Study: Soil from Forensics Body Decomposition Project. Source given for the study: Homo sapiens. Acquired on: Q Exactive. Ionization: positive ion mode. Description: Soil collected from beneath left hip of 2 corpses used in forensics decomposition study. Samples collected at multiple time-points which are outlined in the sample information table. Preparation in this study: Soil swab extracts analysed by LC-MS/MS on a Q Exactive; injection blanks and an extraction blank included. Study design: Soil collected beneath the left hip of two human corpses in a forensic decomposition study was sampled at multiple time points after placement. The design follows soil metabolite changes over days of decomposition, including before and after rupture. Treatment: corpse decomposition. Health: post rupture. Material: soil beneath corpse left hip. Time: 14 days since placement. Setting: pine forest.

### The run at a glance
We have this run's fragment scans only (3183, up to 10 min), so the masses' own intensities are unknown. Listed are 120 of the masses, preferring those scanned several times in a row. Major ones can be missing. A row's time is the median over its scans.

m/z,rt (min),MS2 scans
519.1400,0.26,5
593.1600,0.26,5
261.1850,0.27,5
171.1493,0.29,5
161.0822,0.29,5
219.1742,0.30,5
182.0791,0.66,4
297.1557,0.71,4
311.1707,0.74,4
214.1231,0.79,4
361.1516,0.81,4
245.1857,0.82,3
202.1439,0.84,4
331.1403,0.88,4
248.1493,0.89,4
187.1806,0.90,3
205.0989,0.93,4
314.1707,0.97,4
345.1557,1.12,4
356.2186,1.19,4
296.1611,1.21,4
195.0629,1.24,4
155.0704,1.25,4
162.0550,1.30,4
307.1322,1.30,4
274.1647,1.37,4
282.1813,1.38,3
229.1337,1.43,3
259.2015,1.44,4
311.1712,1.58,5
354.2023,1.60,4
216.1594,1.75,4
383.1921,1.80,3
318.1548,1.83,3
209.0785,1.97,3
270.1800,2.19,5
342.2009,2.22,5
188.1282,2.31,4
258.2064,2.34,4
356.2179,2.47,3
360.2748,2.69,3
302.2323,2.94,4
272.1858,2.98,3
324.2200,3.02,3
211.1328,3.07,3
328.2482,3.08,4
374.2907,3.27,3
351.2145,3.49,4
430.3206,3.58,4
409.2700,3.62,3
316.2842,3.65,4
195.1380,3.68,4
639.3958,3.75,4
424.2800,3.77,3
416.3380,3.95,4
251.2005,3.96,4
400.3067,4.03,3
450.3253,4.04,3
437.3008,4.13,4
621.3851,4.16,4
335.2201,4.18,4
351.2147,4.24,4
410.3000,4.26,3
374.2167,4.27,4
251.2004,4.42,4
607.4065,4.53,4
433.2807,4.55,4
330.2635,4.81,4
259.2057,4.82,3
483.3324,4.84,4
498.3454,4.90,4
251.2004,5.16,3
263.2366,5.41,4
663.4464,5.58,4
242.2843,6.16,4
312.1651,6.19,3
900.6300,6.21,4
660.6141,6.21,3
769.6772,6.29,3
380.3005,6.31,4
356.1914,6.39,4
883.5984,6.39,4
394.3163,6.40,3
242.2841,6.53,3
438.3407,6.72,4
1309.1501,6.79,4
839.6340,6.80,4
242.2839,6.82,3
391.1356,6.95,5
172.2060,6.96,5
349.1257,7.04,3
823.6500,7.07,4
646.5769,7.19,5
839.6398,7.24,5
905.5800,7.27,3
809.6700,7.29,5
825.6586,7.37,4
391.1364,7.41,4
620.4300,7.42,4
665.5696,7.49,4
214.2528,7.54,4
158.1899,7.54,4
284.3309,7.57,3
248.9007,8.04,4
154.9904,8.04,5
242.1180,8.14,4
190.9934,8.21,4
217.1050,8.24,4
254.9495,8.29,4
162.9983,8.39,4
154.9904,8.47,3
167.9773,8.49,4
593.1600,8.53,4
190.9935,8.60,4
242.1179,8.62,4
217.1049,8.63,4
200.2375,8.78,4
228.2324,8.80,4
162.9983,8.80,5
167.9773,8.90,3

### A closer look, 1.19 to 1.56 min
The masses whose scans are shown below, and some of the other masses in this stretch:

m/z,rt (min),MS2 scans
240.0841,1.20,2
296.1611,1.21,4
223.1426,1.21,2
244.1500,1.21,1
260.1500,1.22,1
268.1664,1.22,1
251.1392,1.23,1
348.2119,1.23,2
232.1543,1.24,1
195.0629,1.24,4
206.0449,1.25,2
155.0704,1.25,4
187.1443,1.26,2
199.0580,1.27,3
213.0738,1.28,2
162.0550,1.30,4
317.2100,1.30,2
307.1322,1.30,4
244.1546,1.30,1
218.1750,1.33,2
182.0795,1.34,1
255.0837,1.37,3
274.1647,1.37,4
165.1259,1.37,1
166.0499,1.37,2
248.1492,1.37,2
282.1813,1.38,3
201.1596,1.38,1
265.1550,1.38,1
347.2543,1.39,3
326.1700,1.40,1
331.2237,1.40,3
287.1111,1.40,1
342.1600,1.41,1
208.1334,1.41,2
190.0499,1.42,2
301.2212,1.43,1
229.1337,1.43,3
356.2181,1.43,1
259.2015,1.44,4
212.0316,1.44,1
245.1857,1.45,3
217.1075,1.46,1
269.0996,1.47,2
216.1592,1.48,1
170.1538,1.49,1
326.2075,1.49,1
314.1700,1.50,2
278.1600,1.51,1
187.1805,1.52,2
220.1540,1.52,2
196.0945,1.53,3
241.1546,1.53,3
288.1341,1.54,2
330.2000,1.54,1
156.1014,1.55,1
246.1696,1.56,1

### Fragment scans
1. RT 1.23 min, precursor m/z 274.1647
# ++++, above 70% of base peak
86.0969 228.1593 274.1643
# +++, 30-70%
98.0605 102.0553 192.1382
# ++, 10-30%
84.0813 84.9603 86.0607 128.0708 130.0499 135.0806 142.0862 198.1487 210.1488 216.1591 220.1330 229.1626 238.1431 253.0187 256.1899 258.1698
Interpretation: Likely formula C13H23NO5 ([M+H]+, ion C13H24NO5+). Confidence 0.94. Likely class: Carboxylic acids and derivatives.
Possible structures for C13H23NO5 [M+H]+ (probability):
Glu-C8:0, CCCCCCCC(=O)NC(CCC(=O)O)C(=O)O 0.16
other 0.84
Assigned peaks:
84.0813 C5H10N+
86.0607 C4H8NO+
86.0969 C5H12N+
98.0605 C5H8NO+
102.0553 C4H8NO2+
128.0708 C6H10NO2+
130.0499 C5H8NO3+
135.0806 C9H11O+
142.0862 C7H12NO2+
192.1382 C12H18NO+
198.1487 C11H20NO2+
210.1488 C12H20NO2+
216.1591 C11H22NO3+
220.1330 C13H18NO2+
228.1593 C12H22NO3+
274.1643 C13H24NO5+ (precursor)

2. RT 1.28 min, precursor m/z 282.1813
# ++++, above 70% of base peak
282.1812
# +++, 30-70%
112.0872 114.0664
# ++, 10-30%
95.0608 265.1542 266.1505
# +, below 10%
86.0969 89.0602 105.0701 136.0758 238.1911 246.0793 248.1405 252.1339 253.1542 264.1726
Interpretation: C14H24N3O3+ fits the precursor's mass; [M+H]+ of C14H23N3O3. Structure not assigned.
Assigned peaks:
86.0969 C5H12N+
95.0608 C5H7N2+
105.0701 C8H9+
112.0872 C5H10N3+
114.0664 C4H8N3O+
136.0758 C8H10NO+
238.1911 C13H24N3O+
248.1405 C13H18N3O2+
252.1339 C12H18N3O3+
253.1542 C13H21N2O3+
265.1542 C14H21N2O3+
266.1505 C13H20N3O3+
282.1812 C14H24N3O3+ (precursor)

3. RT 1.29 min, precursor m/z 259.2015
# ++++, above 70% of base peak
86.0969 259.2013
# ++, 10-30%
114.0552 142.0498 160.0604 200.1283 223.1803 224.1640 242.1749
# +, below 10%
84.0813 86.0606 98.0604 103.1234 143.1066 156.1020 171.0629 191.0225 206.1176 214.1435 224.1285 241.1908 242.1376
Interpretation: Likely formula C13H26N2O3 ([M+H]+, ion C13H27N2O3+). Confidence 0.89. Likely class: Fatty Acyls.
Possible structures for C13H26N2O3 [M+H]+ (probability):
NCCCCCNC(=O)CCCCCCC(=O)O (in silico) 0.16
other 0.84
Assigned peaks:
84.0813 C5H10N+
86.0606 C4H8NO+
86.0969 C5H12N+
98.0604 C5H8NO+
103.1234 C5H15N2+
114.0552 C5H8NO2+
142.0498 C6H8NO3+
143.1066 C8H15O2+
156.1020 C8H14NO2+
200.1283 C10H18NO3+
214.1435 C11H20NO3+
223.1803 C13H23N2O+
224.1640 C13H22NO2+
241.1908 C13H25N2O2+
242.1749 C13H24NO3+
259.2013 C13H27N2O3+ (precursor)

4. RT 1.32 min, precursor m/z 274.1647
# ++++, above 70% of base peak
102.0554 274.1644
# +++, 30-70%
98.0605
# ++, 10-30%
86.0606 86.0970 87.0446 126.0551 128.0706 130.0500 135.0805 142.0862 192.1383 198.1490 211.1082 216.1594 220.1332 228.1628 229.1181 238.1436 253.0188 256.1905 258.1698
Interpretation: Likely formula C13H23NO5 ([M+H]+, ion C13H24NO5+). Confidence 0.95. Likely class: Carboxylic acids and derivatives.
Assigned peaks:
86.0606 C4H8NO+
86.0970 C5H12N+
87.0446 C4H7O2+
98.0605 C5H8NO+
102.0554 C4H8NO2+
126.0551 C6H8NO2+
128.0706 C6H10NO2+
130.0500 C5H8NO3+
135.0805 C9H11O+
142.0862 C7H12NO2+
192.1383 C12H18NO+
198.1490 C11H20NO2+
216.1594 C11H22NO3+
220.1332 C13H18NO2+
238.1436 C13H20NO3+
274.1644 C13H24NO5+ (precursor)

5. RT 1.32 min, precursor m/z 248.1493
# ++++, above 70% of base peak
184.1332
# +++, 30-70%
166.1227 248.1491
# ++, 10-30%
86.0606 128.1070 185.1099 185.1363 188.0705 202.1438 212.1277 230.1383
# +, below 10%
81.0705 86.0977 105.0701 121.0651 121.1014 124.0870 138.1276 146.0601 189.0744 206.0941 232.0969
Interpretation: Likely formula C11H21NO5 ([M+H]+, ion C11H22NO5+). Confidence 0.98. Likely class: Carboxylic acids and derivatives.
Assigned peaks:
81.0705 C6H9+
86.0606 C4H8NO+
105.0701 C8H9+
121.0651 C8H9O+
128.1070 C7H14NO+
138.1276 C9H16N+
146.0601 C9H8NO+
166.1227 C10H16NO+
184.1332 C10H18NO2+
202.1438 C10H20NO3+
212.1277 C11H18NO3+
230.1383 C11H20NO4+
248.1491 C11H22NO5+ (precursor)

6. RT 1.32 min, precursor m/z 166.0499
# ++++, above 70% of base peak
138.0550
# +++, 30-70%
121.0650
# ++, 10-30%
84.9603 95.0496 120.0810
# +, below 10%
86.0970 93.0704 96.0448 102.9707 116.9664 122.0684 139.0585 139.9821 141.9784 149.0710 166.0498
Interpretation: Tentative composition C8H8NO3+. Confidence 0.76.
Assigned peaks:
95.0496 C6H7O+
96.0448 C5H6NO+
138.0550 C7H8NO2+
166.0498 C8H8NO3+ (precursor)

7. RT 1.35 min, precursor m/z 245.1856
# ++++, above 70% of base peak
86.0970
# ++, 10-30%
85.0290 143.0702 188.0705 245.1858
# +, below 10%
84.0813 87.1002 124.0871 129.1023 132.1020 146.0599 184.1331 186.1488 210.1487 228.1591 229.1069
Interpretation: Likely formula C12H24N2O3 ([M+H]+, ion C12H25N2O3+). Confidence 0.90. Likely class: Carboxylic acids and derivatives.
Possible structures for C12H24N2O3 [M+H]+ (probability):
Leucylleucine, CC(C)CC(N)C(=O)NC(CC(C)C)C(=O)O 0.08
H-Leu-Ile-OH, CCC(C)C(NC(=O)C(N)CC(C)C)C(=O)O 0.06
other 0.86
Assigned peaks:
84.0813 C5H10N+
85.0290 C4H5O2+
86.0970 C5H12N+
129.1023 C6H13N2O+
132.1020 C6H14NO2+
143.0702 C7H11O3+
184.1331 C10H18NO2+
186.1488 C10H20NO2+
210.1487 C12H20NO2+
228.1591 C12H22NO3+
245.1858 C12H25N2O3+ (precursor)

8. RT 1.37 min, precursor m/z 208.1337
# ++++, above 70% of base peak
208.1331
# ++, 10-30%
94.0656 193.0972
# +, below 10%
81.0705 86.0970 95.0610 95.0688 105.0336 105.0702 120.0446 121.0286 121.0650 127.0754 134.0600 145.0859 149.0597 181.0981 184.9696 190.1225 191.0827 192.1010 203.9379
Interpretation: The ion is C12H18NO2+. Confidence 0.99. Likely class: Benzene and substituted derivatives.
Assigned peaks:
81.0705 C6H9+
86.0970 C5H12N+
94.0656 C6H8N+
105.0336 C7H5O+
105.0702 C8H9+
120.0446 C7H6NO+
121.0286 C7H5O2+
121.0650 C8H9O+
127.0754 C7H11O2+
134.0600 C8H8NO+
149.0597 C9H9O2+
190.1225 C12H16NO+
208.1331 C12H18NO2+ (precursor)

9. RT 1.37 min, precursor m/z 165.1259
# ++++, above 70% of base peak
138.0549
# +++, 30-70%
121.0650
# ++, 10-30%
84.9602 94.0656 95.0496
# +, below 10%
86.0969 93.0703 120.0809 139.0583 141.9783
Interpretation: By mass alone: 121.0650 C8H9O+, 120.0809 C8H10N+, 95.0496 C6H7O+, 94.0656 C6H8N+, 86.0969 C5H12N+.

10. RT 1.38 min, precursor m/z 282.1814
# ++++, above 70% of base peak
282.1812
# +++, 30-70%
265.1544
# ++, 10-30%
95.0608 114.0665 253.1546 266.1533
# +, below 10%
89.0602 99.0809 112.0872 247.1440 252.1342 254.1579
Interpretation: The ion is C14H24N3O3+. Confidence 0.97.
Assigned peaks:
95.0608 C5H7N2+
99.0809 C6H11O+
112.0872 C5H10N3+
114.0665 C4H8N3O+
247.1440 C14H19N2O2+
252.1342 C12H18N3O3+
253.1546 C13H21N2O3+
265.1544 C14H21N2O3+
282.1812 C14H24N3O3+ (precursor)

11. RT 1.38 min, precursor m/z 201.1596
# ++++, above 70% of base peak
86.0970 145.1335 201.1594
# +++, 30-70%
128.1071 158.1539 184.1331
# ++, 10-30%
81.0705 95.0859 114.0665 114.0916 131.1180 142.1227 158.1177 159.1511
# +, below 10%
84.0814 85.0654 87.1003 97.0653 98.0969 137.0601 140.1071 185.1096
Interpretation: Likely formula C10H20N2O2 ([M+H]+, ion C10H21N2O2+). Confidence 0.85.
Assigned peaks:
81.0705 C6H9+
84.0814 C5H10N+
85.0654 C5H9O+
86.0970 C5H12N+
95.0859 C7H11+
97.0653 C6H9O+
98.0969 C6H12N+
114.0916 C6H12NO+
128.1071 C7H14NO+
131.1180 C6H15N2O+
140.1071 C8H14NO+
142.1227 C8H16NO+
145.1335 C7H17N2O+
158.1177 C8H16NO2+
158.1539 C9H20NO+
184.1331 C10H18NO2+
201.1594 C10H21N2O2+ (precursor)

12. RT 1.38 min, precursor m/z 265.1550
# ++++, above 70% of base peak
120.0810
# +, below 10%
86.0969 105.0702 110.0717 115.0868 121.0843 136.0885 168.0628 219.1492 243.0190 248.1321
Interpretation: Appears at about the same time as scan 2, and together they fit one molecule, C14H23N3O3, as [M+H]+ there and [M+H-NH3]+ here. That would make the ion C14H21N2O3+.
Assigned peaks:
86.0969 C5H12N+
105.0702 C8H9+
115.0868 C5H11N2O+
120.0810 C8H10N+
219.1492 C13H19N2O+

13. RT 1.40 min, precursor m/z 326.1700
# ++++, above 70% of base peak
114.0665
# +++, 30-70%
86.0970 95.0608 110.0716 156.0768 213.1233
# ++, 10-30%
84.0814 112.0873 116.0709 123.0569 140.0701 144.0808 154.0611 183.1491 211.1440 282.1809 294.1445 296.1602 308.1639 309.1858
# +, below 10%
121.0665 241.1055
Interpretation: Precursor loses CH2O to 296.1602, CH4O to 294.1445, CO2 to 282.1809. By mass alone: 156.0768 C6H10N3O2+, 154.0611 C6H8N3O2+, 144.0808 C10H10N+, 116.0709 C5H10NO2+, 114.0665 C4H8N3O+, 112.0873 C5H10N3+, 110.0716 C5H8N3+, 95.0608 C5H7N2+, 86.0970 C5H12N+, 84.0814 C5H10N+. Commonly read as 110.0716 (histidine immonium), 86.0970 (leucine or isoleucine immonium), though other structures fit. Tentative formulas, best first: C15H24N3O5+, score 0.08.

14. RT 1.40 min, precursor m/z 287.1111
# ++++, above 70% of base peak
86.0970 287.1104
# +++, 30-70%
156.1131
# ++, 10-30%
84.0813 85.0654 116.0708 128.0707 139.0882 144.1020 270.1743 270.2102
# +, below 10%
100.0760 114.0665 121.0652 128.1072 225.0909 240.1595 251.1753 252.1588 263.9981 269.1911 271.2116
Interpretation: By mass alone: 156.1131 C7H14N3O+, 144.1020 C7H14NO2+, 128.1072 C7H14NO+, 128.0707 C6H10NO2+, 121.0652 C8H9O+, 116.0708 C5H10NO2+, 114.0665 C4H8N3O+, 100.0760 C5H10NO+, 86.0970 C5H12N+, 85.0654 C5H9O+, 84.0813 C5H10N+. Commonly read as 86.0970 (leucine or isoleucine immonium), 84.0813 (lysine or pipecolate immonium), though other structures fit.

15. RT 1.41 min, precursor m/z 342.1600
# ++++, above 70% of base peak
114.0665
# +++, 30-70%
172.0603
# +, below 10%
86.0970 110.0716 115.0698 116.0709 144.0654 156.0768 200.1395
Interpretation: By mass alone: 156.0768 C6H10N3O2+, 116.0709 C5H10NO2+, 114.0665 C4H8N3O+, 110.0716 C5H8N3+, 86.0970 C5H12N+.

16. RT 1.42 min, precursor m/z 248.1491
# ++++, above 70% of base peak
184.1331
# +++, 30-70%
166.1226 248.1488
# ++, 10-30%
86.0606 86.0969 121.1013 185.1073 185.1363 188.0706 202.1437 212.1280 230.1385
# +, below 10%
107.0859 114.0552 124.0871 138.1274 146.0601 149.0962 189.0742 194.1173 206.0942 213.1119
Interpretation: Likely formula C11H21NO5 ([M+H]+, ion C11H22NO5+). Confidence 0.98. Likely class: Carboxylic acids and derivatives.
Assigned peaks:
86.0606 C4H8NO+
86.0969 C5H12N+
107.0859 C8H11+
114.0552 C5H8NO2+
138.1274 C9H16N+
146.0601 C9H8NO+
149.0962 C10H13O+
166.1226 C10H16NO+
184.1331 C10H18NO2+
194.1173 C11H16NO2+
202.1437 C10H20NO3+
212.1280 C11H18NO3+
213.1119 C11H17O4+
230.1385 C11H20NO4+
248.1488 C11H22NO5+ (precursor)

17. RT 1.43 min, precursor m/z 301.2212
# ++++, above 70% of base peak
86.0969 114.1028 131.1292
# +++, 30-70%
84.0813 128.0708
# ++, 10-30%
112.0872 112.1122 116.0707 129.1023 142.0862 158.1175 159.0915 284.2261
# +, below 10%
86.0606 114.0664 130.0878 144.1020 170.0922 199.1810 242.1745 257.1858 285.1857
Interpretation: By mass alone: 131.1292 C5H15N4+, 86.0969 C5H12N+, 86.0606 C4H8NO+, 84.0813 C5H10N+. Commonly read as 86.0969 (leucine or isoleucine immonium), 84.0813 (lysine or pipecolate immonium), though other structures fit.

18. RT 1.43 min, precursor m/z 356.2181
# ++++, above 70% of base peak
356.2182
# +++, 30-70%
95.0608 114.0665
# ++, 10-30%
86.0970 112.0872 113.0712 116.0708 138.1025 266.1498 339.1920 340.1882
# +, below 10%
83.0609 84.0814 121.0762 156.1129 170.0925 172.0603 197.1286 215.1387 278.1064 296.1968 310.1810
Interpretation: Tentative composition C17H30N3O5+. Confidence 0.63.
Assigned peaks:
83.0609 C4H7N2+
84.0814 C5H10N+
86.0970 C5H12N+
95.0608 C5H7N2+
112.0872 C5H10N3+
113.0712 C5H9N2O+
114.0665 C4H8N3O+
116.0708 C5H10NO2+
121.0762 C7H9N2+
138.1025 C7H12N3+
156.1129 C7H14N3O+
170.0925 C7H12N3O2+
172.0603 C7H10NO4+
197.1286 C10H17N2O2+
215.1387 C10H19N2O3+
266.1498 C13H20N3O3+
296.1968 C15H26N3O3+
339.1920 C17H27N2O5+
340.1882 C16H26N3O5+
356.2182 C17H30N3O5+ (precursor)

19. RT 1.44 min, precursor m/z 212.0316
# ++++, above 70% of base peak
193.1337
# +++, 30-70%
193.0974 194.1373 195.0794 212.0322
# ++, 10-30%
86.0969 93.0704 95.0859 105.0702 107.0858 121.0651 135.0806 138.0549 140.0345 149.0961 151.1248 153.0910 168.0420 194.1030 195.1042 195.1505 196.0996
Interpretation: The ion is C10H7NNaO3+. Another ion of the same compound would help confirm this. Much of the strong signal is not assigned to this ion.

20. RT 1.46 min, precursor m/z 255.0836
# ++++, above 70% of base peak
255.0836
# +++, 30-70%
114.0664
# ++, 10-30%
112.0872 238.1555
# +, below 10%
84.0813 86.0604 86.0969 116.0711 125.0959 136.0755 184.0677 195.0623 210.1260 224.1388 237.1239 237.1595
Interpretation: By mass alone: 114.0664 C4H8N3O+, 112.0872 C5H10N3+, 86.0604 C4H8NO+.

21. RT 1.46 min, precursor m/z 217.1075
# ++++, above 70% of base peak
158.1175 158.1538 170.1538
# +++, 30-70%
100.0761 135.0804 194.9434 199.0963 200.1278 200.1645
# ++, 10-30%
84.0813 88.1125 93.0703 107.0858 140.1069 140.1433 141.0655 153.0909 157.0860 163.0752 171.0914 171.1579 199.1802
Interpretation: Precursor loses H2O to 199.0963, 3 H2O to 163.0752, C2H4O2 to 157.0860, CH2O2 + H2O to 153.0909. By mass alone: 171.0914 C11H11N2+, 157.0860 C8H13O3+, 140.1069 C8H14NO+, 107.0858 C8H11+, 100.0761 C5H10NO+, 93.0703 C7H9+, 84.0813 C5H10N+. Commonly read as 84.0813 (lysine or pipecolate immonium), though other structures fit.

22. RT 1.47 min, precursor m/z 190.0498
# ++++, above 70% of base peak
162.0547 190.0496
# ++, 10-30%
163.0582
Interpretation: Tentatively Kynurenic acid, O=C(O)c1cc(=O)c2ccccc2[nH]1 (C10H7NO3, [M+H]+). Confidence 0.65.
Possible structures for C10H7NO3 [M+H]+ (probability):
Kynurenic acid, O=C(O)c1cc(=O)c2ccccc2[nH]1 0.65
8-hydroxy-2-quinolinecarboxylic acid, O=C(O)c1ccc2cccc(O)c2n1 0.05
other 0.30
Assigned peaks:
162.0547 C9H8NO2+
190.0496 C10H8NO3+ (precursor)

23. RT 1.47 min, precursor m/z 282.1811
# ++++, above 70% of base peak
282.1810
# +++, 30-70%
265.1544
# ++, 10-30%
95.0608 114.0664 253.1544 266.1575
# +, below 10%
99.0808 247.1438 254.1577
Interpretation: The ion is C14H24N3O3+. Confidence 0.97.
Possible structures for C14H23N3O3 [M+H]+ (probability):
O=C(O)CCCCCCCC(=O)NCCc1cnc[nH]1 (in silico) 0.12
3-(1H-imidazol-5-yl)-2-(octanoylamino)propanoic acid, CCCCCCCC(=O)NC(Cc1cnc[nH]1)C(=O)O 0.06
His-C8:0, CCCCCCCC(=O)NC(Cc1ncc[nH]1)C(=O)O 0.05
other 0.77
Assigned peaks:
95.0608 C5H7N2+
99.0808 C6H11O+
114.0664 C4H8N3O+
247.1438 C14H19N2O2+
253.1544 C13H21N2O3+
265.1544 C14H21N2O3+
282.1810 C14H24N3O3+ (precursor)

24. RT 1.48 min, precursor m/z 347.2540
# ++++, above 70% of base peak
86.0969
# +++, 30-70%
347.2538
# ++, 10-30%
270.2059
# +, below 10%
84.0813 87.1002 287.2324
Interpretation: Tentative composition C17H35N2O5+. Confidence 0.51.
Assigned peaks:
84.0813 C5H10N+
86.0969 C5H12N+
270.2059 C15H28NO3+
287.2324 C15H31N2O3+
347.2538 C17H35N2O5+ (precursor)

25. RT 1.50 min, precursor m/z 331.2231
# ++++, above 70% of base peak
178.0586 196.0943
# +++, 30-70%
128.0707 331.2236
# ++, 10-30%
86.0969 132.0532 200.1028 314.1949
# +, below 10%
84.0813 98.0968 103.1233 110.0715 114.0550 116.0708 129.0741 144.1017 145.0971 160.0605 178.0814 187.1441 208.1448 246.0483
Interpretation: Tentative composition C16H31N2O5+. The call may need more than this one scan. Confidence 0.73.
Possible structures for C16H30N2O5 [M+H]+ (probability):
NC(CCCCNC(=O)CCCCCCCCC(=O)O)C(=O)O (in silico) 0.07
NCCCCC(NC(=O)CCCCCCCCC(=O)O)C(=O)O (in silico) 0.05
other 0.88
Assigned peaks:
84.0813 C5H10N+
86.0969 C5H12N+
98.0968 C6H12N+
103.1233 C5H15N2+
114.0550 C5H8NO2+
116.0708 C5H10NO2+
128.0707 C6H10NO2+
144.1017 C7H14NO2+
145.0971 C6H13N2O2+
160.0605 C6H10NO4+
187.1441 C9H19N2O2+
331.2236 C16H31N2O5+ (precursor)

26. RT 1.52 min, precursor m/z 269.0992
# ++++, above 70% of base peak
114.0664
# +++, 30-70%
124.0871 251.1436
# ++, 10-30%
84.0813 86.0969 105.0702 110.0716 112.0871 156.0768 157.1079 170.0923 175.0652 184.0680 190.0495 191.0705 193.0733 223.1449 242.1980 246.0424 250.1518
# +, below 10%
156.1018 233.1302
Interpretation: By mass alone: 170.0923 C7H12N3O2+, 156.0768 C6H10N3O2+, 124.0871 C6H10N3+, 114.0664 C4H8N3O+, 112.0871 C5H10N3+, 110.0716 C5H8N3+, 105.0702 C8H9+. Commonly read as 110.0716 (histidine immonium), though other structures fit.

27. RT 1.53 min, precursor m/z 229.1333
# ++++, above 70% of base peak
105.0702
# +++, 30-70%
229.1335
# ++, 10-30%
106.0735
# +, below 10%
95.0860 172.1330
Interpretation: Tentative composition C14H17N2O+. Confidence 0.53.
Assigned peaks:
95.0860 C7H11+
105.0702 C8H9+
229.1335 C14H17N2O+ (precursor)

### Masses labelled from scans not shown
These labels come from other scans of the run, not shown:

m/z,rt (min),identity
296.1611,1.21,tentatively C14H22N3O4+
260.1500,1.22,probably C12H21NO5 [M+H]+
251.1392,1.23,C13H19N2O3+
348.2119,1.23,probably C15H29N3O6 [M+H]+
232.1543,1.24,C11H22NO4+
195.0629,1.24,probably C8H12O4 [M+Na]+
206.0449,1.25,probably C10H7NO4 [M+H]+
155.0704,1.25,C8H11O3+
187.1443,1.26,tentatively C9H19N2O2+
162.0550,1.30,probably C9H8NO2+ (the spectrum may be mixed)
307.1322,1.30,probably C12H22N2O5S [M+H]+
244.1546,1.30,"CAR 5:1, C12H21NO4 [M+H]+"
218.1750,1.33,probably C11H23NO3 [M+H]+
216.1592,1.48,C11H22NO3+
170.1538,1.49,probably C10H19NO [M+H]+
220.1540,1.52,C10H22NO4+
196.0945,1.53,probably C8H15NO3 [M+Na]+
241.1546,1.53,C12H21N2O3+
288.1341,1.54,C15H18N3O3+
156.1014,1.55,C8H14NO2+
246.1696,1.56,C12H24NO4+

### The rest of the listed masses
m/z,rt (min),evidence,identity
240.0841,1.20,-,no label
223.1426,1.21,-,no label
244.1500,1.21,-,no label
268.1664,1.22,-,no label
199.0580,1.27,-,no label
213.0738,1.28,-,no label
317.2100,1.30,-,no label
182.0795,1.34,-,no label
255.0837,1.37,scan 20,no label
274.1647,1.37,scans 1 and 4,probably C13H23NO5 [M+H]+
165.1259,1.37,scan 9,no label
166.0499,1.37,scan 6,tentatively C8H8NO3+
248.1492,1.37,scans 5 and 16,probably C11H21NO5 [M+H]+
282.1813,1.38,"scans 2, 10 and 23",probably C14H23N3O3 [M+H]+
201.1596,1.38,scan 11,probably C10H20N2O2 [M+H]+
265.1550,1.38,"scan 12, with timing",probably [M+H-NH3]+ of the molecule that gives 282.1813 (C14H23N3O3)
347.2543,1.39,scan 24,tentatively C17H35N2O5+
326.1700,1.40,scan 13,no label
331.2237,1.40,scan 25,tentatively C16H31N2O5+
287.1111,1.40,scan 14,no label
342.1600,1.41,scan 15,no label
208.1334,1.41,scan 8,C12H18NO2+
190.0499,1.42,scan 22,"tentatively Kynurenic acid, C10H7NO3 [M+H]+"
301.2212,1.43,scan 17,no label
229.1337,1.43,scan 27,tentatively C14H17N2O+
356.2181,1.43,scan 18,tentatively C17H30N3O5+
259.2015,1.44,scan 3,probably C13H26N2O3 [M+H]+
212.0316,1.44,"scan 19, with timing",probably [M+Na]+ of the molecule that gives 190.0499 (tentatively Kynurenic acid)
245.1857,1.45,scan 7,probably C12H24N2O3 [M+H]+
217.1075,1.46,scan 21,no label
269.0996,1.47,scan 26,no label
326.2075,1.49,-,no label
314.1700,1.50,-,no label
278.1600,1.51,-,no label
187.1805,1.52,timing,probably [M+NH4]+ of the molecule that gives 170.1538 (C10H19NO)
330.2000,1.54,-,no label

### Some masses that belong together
- At 1.38 min, 2 masses probably come from one molecule, C14H23N3O3: 282.1813 [M+H]+ and 265.1550 [M+H-NH3]+.
- At 1.42 min, 2 masses probably come from one molecule, tentatively Kynurenic acid (C10H7NO3): 190.0499 [M+H]+ and 212.0316 [M+Na]+.
- At 1.49 min, 2 masses probably come from one molecule, C10H19NO: 170.1538 [M+H]+ and 187.1805 [M+NH4]+.